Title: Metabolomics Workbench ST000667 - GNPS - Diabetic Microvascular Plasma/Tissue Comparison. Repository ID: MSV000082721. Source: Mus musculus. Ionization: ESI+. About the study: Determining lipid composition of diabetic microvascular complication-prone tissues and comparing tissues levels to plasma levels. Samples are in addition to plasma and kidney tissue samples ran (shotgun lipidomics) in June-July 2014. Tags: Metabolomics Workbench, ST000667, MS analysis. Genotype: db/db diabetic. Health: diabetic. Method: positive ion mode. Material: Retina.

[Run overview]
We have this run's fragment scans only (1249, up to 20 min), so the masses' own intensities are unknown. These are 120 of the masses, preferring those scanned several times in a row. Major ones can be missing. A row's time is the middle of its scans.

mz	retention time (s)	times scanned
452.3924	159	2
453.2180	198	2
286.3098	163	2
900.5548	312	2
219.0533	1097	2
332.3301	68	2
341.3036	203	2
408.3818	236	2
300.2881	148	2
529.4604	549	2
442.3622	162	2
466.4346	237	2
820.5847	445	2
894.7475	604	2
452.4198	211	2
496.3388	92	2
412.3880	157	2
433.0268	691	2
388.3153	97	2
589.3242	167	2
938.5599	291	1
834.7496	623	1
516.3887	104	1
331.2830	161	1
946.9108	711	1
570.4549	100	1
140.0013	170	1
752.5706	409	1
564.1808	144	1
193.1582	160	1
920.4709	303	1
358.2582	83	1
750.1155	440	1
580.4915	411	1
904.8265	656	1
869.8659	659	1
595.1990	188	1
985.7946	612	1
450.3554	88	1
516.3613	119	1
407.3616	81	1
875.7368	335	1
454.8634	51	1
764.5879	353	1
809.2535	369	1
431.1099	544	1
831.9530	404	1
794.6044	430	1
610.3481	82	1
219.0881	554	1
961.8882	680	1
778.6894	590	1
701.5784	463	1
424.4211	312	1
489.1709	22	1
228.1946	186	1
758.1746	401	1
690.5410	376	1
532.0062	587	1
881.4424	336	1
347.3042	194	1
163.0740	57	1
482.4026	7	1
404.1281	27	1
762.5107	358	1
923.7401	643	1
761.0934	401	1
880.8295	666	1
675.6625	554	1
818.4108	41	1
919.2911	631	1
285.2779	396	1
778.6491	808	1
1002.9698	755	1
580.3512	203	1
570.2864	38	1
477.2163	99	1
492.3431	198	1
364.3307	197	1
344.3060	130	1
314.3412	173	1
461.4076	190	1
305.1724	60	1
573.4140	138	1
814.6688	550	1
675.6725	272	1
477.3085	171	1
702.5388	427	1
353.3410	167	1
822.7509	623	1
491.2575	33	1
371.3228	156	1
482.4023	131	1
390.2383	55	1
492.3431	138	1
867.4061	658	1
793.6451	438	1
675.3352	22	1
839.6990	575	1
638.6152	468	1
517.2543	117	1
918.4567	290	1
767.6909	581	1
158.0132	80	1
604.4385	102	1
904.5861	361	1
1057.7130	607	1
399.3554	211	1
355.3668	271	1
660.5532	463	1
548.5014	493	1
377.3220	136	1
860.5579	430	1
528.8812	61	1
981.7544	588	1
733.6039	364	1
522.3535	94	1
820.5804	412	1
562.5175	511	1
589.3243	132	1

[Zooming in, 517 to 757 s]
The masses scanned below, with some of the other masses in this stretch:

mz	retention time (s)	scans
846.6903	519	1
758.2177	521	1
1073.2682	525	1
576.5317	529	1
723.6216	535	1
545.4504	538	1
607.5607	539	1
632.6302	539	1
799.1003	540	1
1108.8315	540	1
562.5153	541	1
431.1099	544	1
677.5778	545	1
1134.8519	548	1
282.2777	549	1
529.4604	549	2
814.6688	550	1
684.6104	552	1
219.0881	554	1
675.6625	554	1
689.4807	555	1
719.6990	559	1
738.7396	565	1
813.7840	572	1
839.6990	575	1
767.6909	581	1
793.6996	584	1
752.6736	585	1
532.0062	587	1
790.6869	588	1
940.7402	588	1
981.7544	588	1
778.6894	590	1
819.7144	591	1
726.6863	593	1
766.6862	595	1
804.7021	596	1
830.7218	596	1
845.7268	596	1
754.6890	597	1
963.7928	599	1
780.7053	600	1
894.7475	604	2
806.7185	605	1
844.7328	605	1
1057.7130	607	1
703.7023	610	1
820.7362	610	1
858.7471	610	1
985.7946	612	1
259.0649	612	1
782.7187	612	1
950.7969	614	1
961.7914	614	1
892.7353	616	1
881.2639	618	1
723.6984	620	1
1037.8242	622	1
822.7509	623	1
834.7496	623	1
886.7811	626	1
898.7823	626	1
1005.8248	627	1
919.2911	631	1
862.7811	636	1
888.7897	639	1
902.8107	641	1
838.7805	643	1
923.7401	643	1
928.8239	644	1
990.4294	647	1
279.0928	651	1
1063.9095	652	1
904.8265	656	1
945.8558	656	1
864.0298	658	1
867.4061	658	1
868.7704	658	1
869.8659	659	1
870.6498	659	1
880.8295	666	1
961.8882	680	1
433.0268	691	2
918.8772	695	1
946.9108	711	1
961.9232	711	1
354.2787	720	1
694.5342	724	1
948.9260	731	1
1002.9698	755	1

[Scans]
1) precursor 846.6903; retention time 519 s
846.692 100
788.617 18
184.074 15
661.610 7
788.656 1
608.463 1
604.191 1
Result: [M+H]+ of PC 40:0, C48H96NO8P (rule-based lipid annotation). Only the total of carbons and double bonds is known.
Peaks: m/z 846.692 C48H97NO8P+ precursor; m/z 788.656 C45H91NO7P+ loss of C3H6O; m/z 788.617 C44H87NO8P+ loss of C4H10; m/z 661.610 C43H81O4+; m/z 608.463 C32H67NO7P+; m/z 184.074 C5H15NO4P+

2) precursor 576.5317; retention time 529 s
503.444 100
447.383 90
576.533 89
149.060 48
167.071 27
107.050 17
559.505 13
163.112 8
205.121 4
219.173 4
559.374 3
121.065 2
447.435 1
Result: The ion is C37H70NO3+. Likely class: Fatty Acyls.
Peaks: m/z 576.533 C37H70NO3+ precursor; m/z 503.444 C33H59O3+ loss of C4H11N; m/z 447.383 C29H51O3+; m/z 167.071 C9H11O3+; m/z 163.112 C11H15O+; m/z 149.060 C9H9O2+; m/z 107.050 C7H7O+

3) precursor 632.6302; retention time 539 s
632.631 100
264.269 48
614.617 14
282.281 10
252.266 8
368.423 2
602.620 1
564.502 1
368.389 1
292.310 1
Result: Tentative composition C42H82NO2+. This ion alone may not settle the call.
Peaks: m/z 632.631 C42H82NO2+ precursor; m/z 282.281 C18H36NO+; m/z 264.269 C18H34N+

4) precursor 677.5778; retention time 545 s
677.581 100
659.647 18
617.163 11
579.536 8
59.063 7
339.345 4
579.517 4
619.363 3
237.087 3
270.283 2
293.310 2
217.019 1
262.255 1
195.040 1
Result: Tentative composition C41H77N2O5+. This ion alone may not settle the call.

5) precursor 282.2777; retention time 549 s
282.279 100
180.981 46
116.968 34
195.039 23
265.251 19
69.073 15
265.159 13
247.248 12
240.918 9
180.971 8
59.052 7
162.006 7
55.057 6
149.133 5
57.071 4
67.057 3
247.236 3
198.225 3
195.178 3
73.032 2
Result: Tentative composition C18H36NO+.

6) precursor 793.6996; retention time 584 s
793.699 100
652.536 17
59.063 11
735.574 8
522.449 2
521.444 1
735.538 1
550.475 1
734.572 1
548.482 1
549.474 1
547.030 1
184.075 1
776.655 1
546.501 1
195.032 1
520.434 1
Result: Tentative composition C48H93N2O6+. This ion alone may not settle the call.

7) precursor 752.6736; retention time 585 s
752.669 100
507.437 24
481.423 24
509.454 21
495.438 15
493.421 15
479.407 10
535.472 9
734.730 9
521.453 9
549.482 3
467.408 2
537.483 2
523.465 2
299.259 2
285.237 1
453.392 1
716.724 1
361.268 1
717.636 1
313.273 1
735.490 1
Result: Lipid: TG 43:1 (C46H86O6, [M+NH4]+).
Peaks: m/z 752.669 C46H90NO6+ precursor; m/z 535.472 C34H63O4+; m/z 467.408 C29H55O4+; m/z 313.273 C19H37O3+; m/z 299.259 C18H35O3+

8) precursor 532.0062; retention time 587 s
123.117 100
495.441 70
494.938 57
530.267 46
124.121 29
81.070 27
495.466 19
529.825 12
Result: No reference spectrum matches. No formula scored well. Small ions: 123.117 C9H15+, 81.070 C6H9+.

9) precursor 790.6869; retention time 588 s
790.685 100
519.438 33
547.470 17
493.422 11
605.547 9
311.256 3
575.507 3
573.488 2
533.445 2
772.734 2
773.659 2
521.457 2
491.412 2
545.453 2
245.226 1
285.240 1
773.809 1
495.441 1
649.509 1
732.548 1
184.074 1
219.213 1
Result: Lipid: TG 46:3 (C49H88O6, [M+NH4]+).
Peaks: m/z 790.685 C49H92NO6+ precursor; m/z 575.507 C37H67O4+; m/z 573.488 C37H65O4+; m/z 547.470 C35H63O4+; m/z 521.457 C33H61O4+; m/z 519.438 C33H59O4+; m/z 491.412 C31H55O4+; m/z 245.226 C18H29+

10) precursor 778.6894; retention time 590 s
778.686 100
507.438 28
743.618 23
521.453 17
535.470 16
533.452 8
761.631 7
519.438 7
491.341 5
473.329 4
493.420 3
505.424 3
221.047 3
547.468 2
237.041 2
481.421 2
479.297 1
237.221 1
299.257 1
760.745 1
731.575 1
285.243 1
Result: triacylglycerol; TG 45:2; C48H88O6; [M+NH4]+.
Peaks: m/z 778.686 C48H92NO6+ precursor; m/z 535.470 C34H63O4+; m/z 505.424 C32H57O4+; m/z 299.257 C18H35O3+; m/z 285.243 C17H33O3+; m/z 237.221 C16H29O+

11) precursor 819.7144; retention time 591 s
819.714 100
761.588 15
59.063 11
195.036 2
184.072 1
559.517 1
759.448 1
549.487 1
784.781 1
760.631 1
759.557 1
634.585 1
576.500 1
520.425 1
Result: Tentative composition C50H95N2O6+. This ion alone may not settle the call.

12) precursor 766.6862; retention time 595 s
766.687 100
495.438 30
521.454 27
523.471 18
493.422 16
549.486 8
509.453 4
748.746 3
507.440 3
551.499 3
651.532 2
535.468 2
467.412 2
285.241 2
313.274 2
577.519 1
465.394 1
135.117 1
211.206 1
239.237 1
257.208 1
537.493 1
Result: Level 3: TG 44:1 | C47H88O6 | [M+NH4]+.
Peaks: m/z 766.687 C47H92NO6+ precursor; m/z 549.486 C35H65O4+; m/z 523.471 C33H63O4+; m/z 521.454 C33H61O4+; m/z 507.440 C32H59O4+; m/z 495.438 C31H59O4+; m/z 467.412 C29H55O4+; m/z 313.274 C19H37O3+; m/z 285.241 C17H33O3+

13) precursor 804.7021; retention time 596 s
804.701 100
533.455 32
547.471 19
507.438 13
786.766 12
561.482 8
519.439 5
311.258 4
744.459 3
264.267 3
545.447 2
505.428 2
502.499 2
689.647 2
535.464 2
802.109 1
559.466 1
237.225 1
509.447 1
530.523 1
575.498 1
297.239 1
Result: Lipid: TG 47:3 (C50H90O6, [M+NH4]+). Sum composition; the individual chains are not resolved.
Peaks: m/z 804.701 C50H94NO6+ precursor; m/z 689.647 C45H85O4+; m/z 547.471 C35H63O4+; m/z 533.455 C34H61O4+; m/z 519.439 C33H59O4+; m/z 505.428 C32H57O4+; m/z 502.499 C34H64NO+; m/z 311.258 C19H35O3+

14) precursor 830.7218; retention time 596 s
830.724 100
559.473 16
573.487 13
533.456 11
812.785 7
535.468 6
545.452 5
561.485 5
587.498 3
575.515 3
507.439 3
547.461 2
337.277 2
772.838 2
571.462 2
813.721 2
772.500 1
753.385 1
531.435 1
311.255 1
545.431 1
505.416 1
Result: [M+NH4]+ of TG 49:4, C52H92O6 (rule-based lipid annotation). Sum composition; the individual chains are not resolved.
Peaks: m/z 830.724 C52H96NO6+ precursor; m/z 573.487 C37H65O4+; m/z 571.462 C36H61NO4+•; m/z 561.485 C36H65O4+; m/z 559.473 C36H63O4+; m/z 547.461 C34H61NO4+•; m/z 533.456 C34H61O4+; m/z 507.439 C32H59O4+; m/z 337.277 C24H35N+•

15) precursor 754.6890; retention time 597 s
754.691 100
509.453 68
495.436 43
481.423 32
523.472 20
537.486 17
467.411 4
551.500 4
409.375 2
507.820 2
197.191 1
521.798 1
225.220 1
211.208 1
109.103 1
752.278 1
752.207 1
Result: triacylglycerol; TG 43:0; C46H88O6; [M+NH4]+.
Peaks: m/z 754.691 C46H92NO6+ precursor; m/z 537.486 C34H65O4+; m/z 523.472 C33H63O4+; m/z 481.423 C30H57O4+; m/z 467.411 C29H55O4+

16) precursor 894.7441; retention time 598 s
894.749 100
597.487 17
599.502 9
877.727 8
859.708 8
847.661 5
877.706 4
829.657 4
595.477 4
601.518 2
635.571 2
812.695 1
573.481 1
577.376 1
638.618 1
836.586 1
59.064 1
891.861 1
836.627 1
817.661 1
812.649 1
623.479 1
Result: Tentative composition C57H98NO6+. The selected precursor is its M+2 isotope peak.

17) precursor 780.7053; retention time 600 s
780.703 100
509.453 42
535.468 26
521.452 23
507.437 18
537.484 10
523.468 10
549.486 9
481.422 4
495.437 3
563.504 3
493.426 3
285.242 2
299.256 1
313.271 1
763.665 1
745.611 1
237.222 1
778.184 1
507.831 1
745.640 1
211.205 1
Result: Level 3: TG 45:1 | C48H90O6 | [M+NH4]+. Only the total of carbons and double bonds is known.
Peaks: m/z 780.703 C48H94NO6+ precursor; m/z 563.504 C36H67O4+; m/z 549.486 C35H65O4+; m/z 493.426 C31H57O4+; m/z 285.242 C17H33O3+

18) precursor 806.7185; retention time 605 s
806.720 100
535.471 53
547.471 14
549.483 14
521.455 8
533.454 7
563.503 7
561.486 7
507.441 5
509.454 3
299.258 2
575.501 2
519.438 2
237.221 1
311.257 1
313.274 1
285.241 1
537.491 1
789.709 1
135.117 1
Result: [M+NH4]+ of TG 47:2, C50H92O6 (rule-based lipid annotation). Sum composition; the individual chains are not resolved.
Peaks: m/z 806.720 C50H96NO6+ precursor; m/z 563.503 C36H67O4+; m/z 561.486 C36H65O4+; m/z 547.471 C35H63O4+; m/z 535.471 C34H63O4+; m/z 533.454 C34H61O4+; m/z 521.455 C33H61O4+; m/z 509.454 C32H61O4+; m/z 507.441 C32H59O4+

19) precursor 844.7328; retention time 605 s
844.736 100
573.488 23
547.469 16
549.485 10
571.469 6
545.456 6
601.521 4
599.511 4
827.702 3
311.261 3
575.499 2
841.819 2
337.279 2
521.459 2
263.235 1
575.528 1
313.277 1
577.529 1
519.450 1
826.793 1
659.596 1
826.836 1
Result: Lipid: TG 50:4 (C53H94O6, [M+NH4]+).
Peaks: m/z 844.736 C53H98NO6+ precursor; m/z 659.596 C43H79O4+; m/z 601.521 C39H69O4+; m/z 573.488 C37H65O4+; m/z 549.485 C35H65O4+; m/z 545.456 C35H61O4+; m/z 521.459 C33H61O4+; m/z 311.261 C22H33N+•

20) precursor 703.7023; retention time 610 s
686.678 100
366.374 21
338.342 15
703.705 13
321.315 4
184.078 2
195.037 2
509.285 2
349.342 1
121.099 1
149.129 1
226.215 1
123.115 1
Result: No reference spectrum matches. Formula candidates: C46H91N2O2+, score 0.84; C44H92N2NaO2+, score 0.15. Assuming C46H91N2O2+: fragments: 686.678 C46H88NO2+, 366.374 C24H48NO+, 338.342 C22H44NO+, 321.315 C22H41O+. Precursor loses NH3 to 686.678.

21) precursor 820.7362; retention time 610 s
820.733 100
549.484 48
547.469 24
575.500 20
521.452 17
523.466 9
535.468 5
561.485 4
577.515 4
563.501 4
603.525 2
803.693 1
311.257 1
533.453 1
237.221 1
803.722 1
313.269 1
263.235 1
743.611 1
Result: [M+NH4]+ of TG 48:2, C51H94O6 (rule-based lipid annotation). Sum composition; the individual chains are not resolved.
Peaks: m/z 820.733 C51H98NO6+ precursor; m/z 563.501 C36H67O4+; m/z 561.485 C36H65O4+

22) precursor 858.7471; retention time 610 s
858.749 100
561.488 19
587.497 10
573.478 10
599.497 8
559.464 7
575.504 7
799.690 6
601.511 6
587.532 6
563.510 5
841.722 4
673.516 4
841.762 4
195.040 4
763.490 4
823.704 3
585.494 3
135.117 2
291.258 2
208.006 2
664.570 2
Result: Level 4: C54H100NO6+.
Peaks: m/z 858.749 C54H100NO6+ precursor; m/z 575.504 C37H67O4+; m/z 573.478 C36H63NO4+•; m/z 561.488 C36H65O4+; m/z 135.117 C10H15+

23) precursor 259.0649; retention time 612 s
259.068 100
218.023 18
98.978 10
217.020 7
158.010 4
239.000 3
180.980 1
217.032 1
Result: Probably not a sample metabolite as such: iron adduct ion, FeC13H17NO+.

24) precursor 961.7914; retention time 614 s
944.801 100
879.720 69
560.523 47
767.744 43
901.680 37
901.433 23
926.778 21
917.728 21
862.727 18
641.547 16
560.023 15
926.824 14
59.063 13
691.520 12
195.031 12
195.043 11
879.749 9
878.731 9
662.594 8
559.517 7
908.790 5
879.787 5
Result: The ion is C61H105N2O6+. This ion alone may not settle the call.

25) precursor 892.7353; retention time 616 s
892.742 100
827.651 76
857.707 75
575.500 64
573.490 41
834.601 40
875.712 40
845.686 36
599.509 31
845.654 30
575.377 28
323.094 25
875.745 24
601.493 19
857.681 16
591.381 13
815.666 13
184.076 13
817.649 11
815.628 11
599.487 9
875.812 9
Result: Tentative composition C57H98NO6+.

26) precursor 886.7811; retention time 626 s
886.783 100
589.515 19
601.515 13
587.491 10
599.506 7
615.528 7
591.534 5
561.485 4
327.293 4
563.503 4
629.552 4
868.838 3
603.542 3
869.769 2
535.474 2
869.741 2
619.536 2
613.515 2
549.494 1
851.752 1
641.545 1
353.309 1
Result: The ion is C56H104NO6+.

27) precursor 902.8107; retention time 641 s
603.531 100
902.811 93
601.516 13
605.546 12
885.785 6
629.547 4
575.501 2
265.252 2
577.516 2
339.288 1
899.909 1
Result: Lipid: TG 54:3 (C57H104O6, [M+NH4]+). Sum composition; the individual chains are not resolved.

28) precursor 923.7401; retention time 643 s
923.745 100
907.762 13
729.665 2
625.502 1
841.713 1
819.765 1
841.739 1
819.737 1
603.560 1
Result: Comes out with scan 27, and the two masses fit one molecule, C57H104O6, as [M+NH4]+ there and [M+K]+ here. That would make the ion C57H104KO6+.

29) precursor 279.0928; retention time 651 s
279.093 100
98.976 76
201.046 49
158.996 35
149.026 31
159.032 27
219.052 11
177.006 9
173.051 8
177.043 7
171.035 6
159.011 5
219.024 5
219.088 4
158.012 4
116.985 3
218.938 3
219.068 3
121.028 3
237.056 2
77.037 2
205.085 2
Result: The ion is C18H16OP+. Some main peaks are unassigned, so the spectrum may be mixed.

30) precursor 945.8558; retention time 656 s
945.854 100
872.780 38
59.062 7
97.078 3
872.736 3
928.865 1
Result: Tentative composition C59H113N2O6+. This ion alone may not settle the call.
Peaks: m/z 945.854 C59H113N2O6+ precursor; m/z 872.780 C56H104O6+•

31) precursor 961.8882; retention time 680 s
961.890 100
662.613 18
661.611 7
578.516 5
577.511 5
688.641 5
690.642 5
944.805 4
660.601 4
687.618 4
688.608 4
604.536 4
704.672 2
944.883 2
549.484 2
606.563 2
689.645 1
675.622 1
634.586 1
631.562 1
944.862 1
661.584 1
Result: Tentative composition C60H117N2O6+. This ion alone may not settle the call.
Peaks: m/z 961.890 C60H117N2O6+ precursor; m/z 944.862 C60H114NO6+ loss of NH3; m/z 690.642 C44H84NO4+; m/z 688.641 C45H84O4+•; m/z 687.618 C44H81NO4+•; m/z 675.622 C39H83N2O6+; m/z 631.562 C36H75N2O6+; m/z 578.516 C36H68NO4+; m/z 549.484 C30H65N2O6+

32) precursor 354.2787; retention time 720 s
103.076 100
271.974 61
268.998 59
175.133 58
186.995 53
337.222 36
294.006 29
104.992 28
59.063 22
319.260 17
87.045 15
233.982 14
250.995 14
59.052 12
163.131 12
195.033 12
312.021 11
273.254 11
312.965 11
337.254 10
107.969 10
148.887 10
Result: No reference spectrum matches. No formula scored well. Precursor loses NH3 to 337.254. Small ions: 103.076 C5H11O2+, 87.045 C4H7O2+.

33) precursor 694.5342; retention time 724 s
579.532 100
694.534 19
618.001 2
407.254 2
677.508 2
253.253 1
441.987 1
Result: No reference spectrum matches. Formula candidates: C39H72N3O7+, score 0.31.

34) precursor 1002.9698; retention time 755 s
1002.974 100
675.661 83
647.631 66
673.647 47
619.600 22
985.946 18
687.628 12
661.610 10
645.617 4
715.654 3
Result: The ion is C65H128NO5+. Likely class: Glycerolipids.
Peaks: m/z 1002.974 C65H128NO5+ precursor; m/z 673.647 C45H85O3+; m/z 661.610 C43H81O4+; m/z 647.631 C43H83O3+; m/z 645.617 C43H81O3+; m/z 619.600 C41H79O3+

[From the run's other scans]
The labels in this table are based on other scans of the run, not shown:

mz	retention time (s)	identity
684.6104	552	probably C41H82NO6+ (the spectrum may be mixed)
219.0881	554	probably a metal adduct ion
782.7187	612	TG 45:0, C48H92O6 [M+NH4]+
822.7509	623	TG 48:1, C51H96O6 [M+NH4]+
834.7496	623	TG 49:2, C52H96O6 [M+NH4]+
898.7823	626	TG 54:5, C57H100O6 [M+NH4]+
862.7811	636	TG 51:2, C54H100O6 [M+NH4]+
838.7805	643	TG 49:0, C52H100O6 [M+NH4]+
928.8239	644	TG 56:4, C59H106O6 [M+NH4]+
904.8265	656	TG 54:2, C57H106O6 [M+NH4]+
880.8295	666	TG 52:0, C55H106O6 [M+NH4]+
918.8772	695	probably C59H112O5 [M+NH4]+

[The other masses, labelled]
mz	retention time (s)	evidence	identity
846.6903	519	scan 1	PC 40:0, C48H96NO8P [M+H]+
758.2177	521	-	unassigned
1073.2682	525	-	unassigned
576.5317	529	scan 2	C37H70NO3+
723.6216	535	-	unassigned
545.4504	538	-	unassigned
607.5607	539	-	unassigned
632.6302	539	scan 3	tentatively C42H82NO2+
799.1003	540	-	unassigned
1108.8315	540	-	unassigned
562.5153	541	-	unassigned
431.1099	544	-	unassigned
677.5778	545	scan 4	tentatively C41H77N2O5+
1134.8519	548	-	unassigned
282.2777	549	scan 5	tentatively C18H36NO+
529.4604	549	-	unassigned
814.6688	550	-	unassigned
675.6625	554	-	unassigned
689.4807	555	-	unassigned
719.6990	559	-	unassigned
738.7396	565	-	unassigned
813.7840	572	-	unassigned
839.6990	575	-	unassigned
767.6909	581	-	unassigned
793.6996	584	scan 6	tentatively C48H93N2O6+
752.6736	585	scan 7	TG 43:1, C46H86O6 [M+NH4]+
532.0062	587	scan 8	unassigned
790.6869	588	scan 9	TG 46:3, C49H88O6 [M+NH4]+
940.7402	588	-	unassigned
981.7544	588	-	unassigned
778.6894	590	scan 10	TG 45:2, C48H88O6 [M+NH4]+
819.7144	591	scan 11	tentatively C50H95N2O6+
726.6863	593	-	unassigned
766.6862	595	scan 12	TG 44:1, C47H88O6 [M+NH4]+
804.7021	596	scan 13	TG 47:3, C50H90O6 [M+NH4]+
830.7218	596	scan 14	TG 49:4, C52H92O6 [M+NH4]+
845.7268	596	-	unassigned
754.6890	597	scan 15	TG 43:0, C46H88O6 [M+NH4]+
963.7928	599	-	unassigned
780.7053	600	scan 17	TG 45:1, C48H90O6 [M+NH4]+
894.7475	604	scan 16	perhaps an isotope peak of C57H98NO6+
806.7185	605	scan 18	TG 47:2, C50H92O6 [M+NH4]+
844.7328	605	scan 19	TG 50:4, C53H94O6 [M+NH4]+
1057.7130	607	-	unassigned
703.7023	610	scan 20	unassigned
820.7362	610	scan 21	TG 48:2, C51H94O6 [M+NH4]+
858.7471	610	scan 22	C54H100NO6+
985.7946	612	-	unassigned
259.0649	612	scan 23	probably an iron adduct ion
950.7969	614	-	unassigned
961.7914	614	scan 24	probably C61H105N2O6+
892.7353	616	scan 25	tentatively C57H98NO6+
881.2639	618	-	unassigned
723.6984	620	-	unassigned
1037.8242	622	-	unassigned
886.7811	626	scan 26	probably C56H104NO6+
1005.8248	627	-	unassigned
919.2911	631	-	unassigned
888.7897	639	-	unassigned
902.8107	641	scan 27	TG 54:3, C57H104O6 [M+NH4]+
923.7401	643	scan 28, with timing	probably [M+K]+ of the molecule that gives 902.8107 (TG 54:3)
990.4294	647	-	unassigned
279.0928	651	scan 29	probably C18H16OP+ (the spectrum may be mixed)
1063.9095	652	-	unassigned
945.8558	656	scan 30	tentatively C59H113N2O6+
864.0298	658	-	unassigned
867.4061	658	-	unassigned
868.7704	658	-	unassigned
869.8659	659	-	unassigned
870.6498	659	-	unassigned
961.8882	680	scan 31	tentatively C60H117N2O6+
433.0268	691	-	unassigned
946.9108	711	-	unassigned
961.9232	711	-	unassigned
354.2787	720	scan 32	unassigned
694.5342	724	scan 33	unassigned
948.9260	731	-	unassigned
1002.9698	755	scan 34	C65H128NO5+

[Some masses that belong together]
- At 641 s, 2 masses probably come from one molecule, TG 54:3 (C57H104O6): 902.8107 [M+NH4]+ and 923.7401 [M+K]+.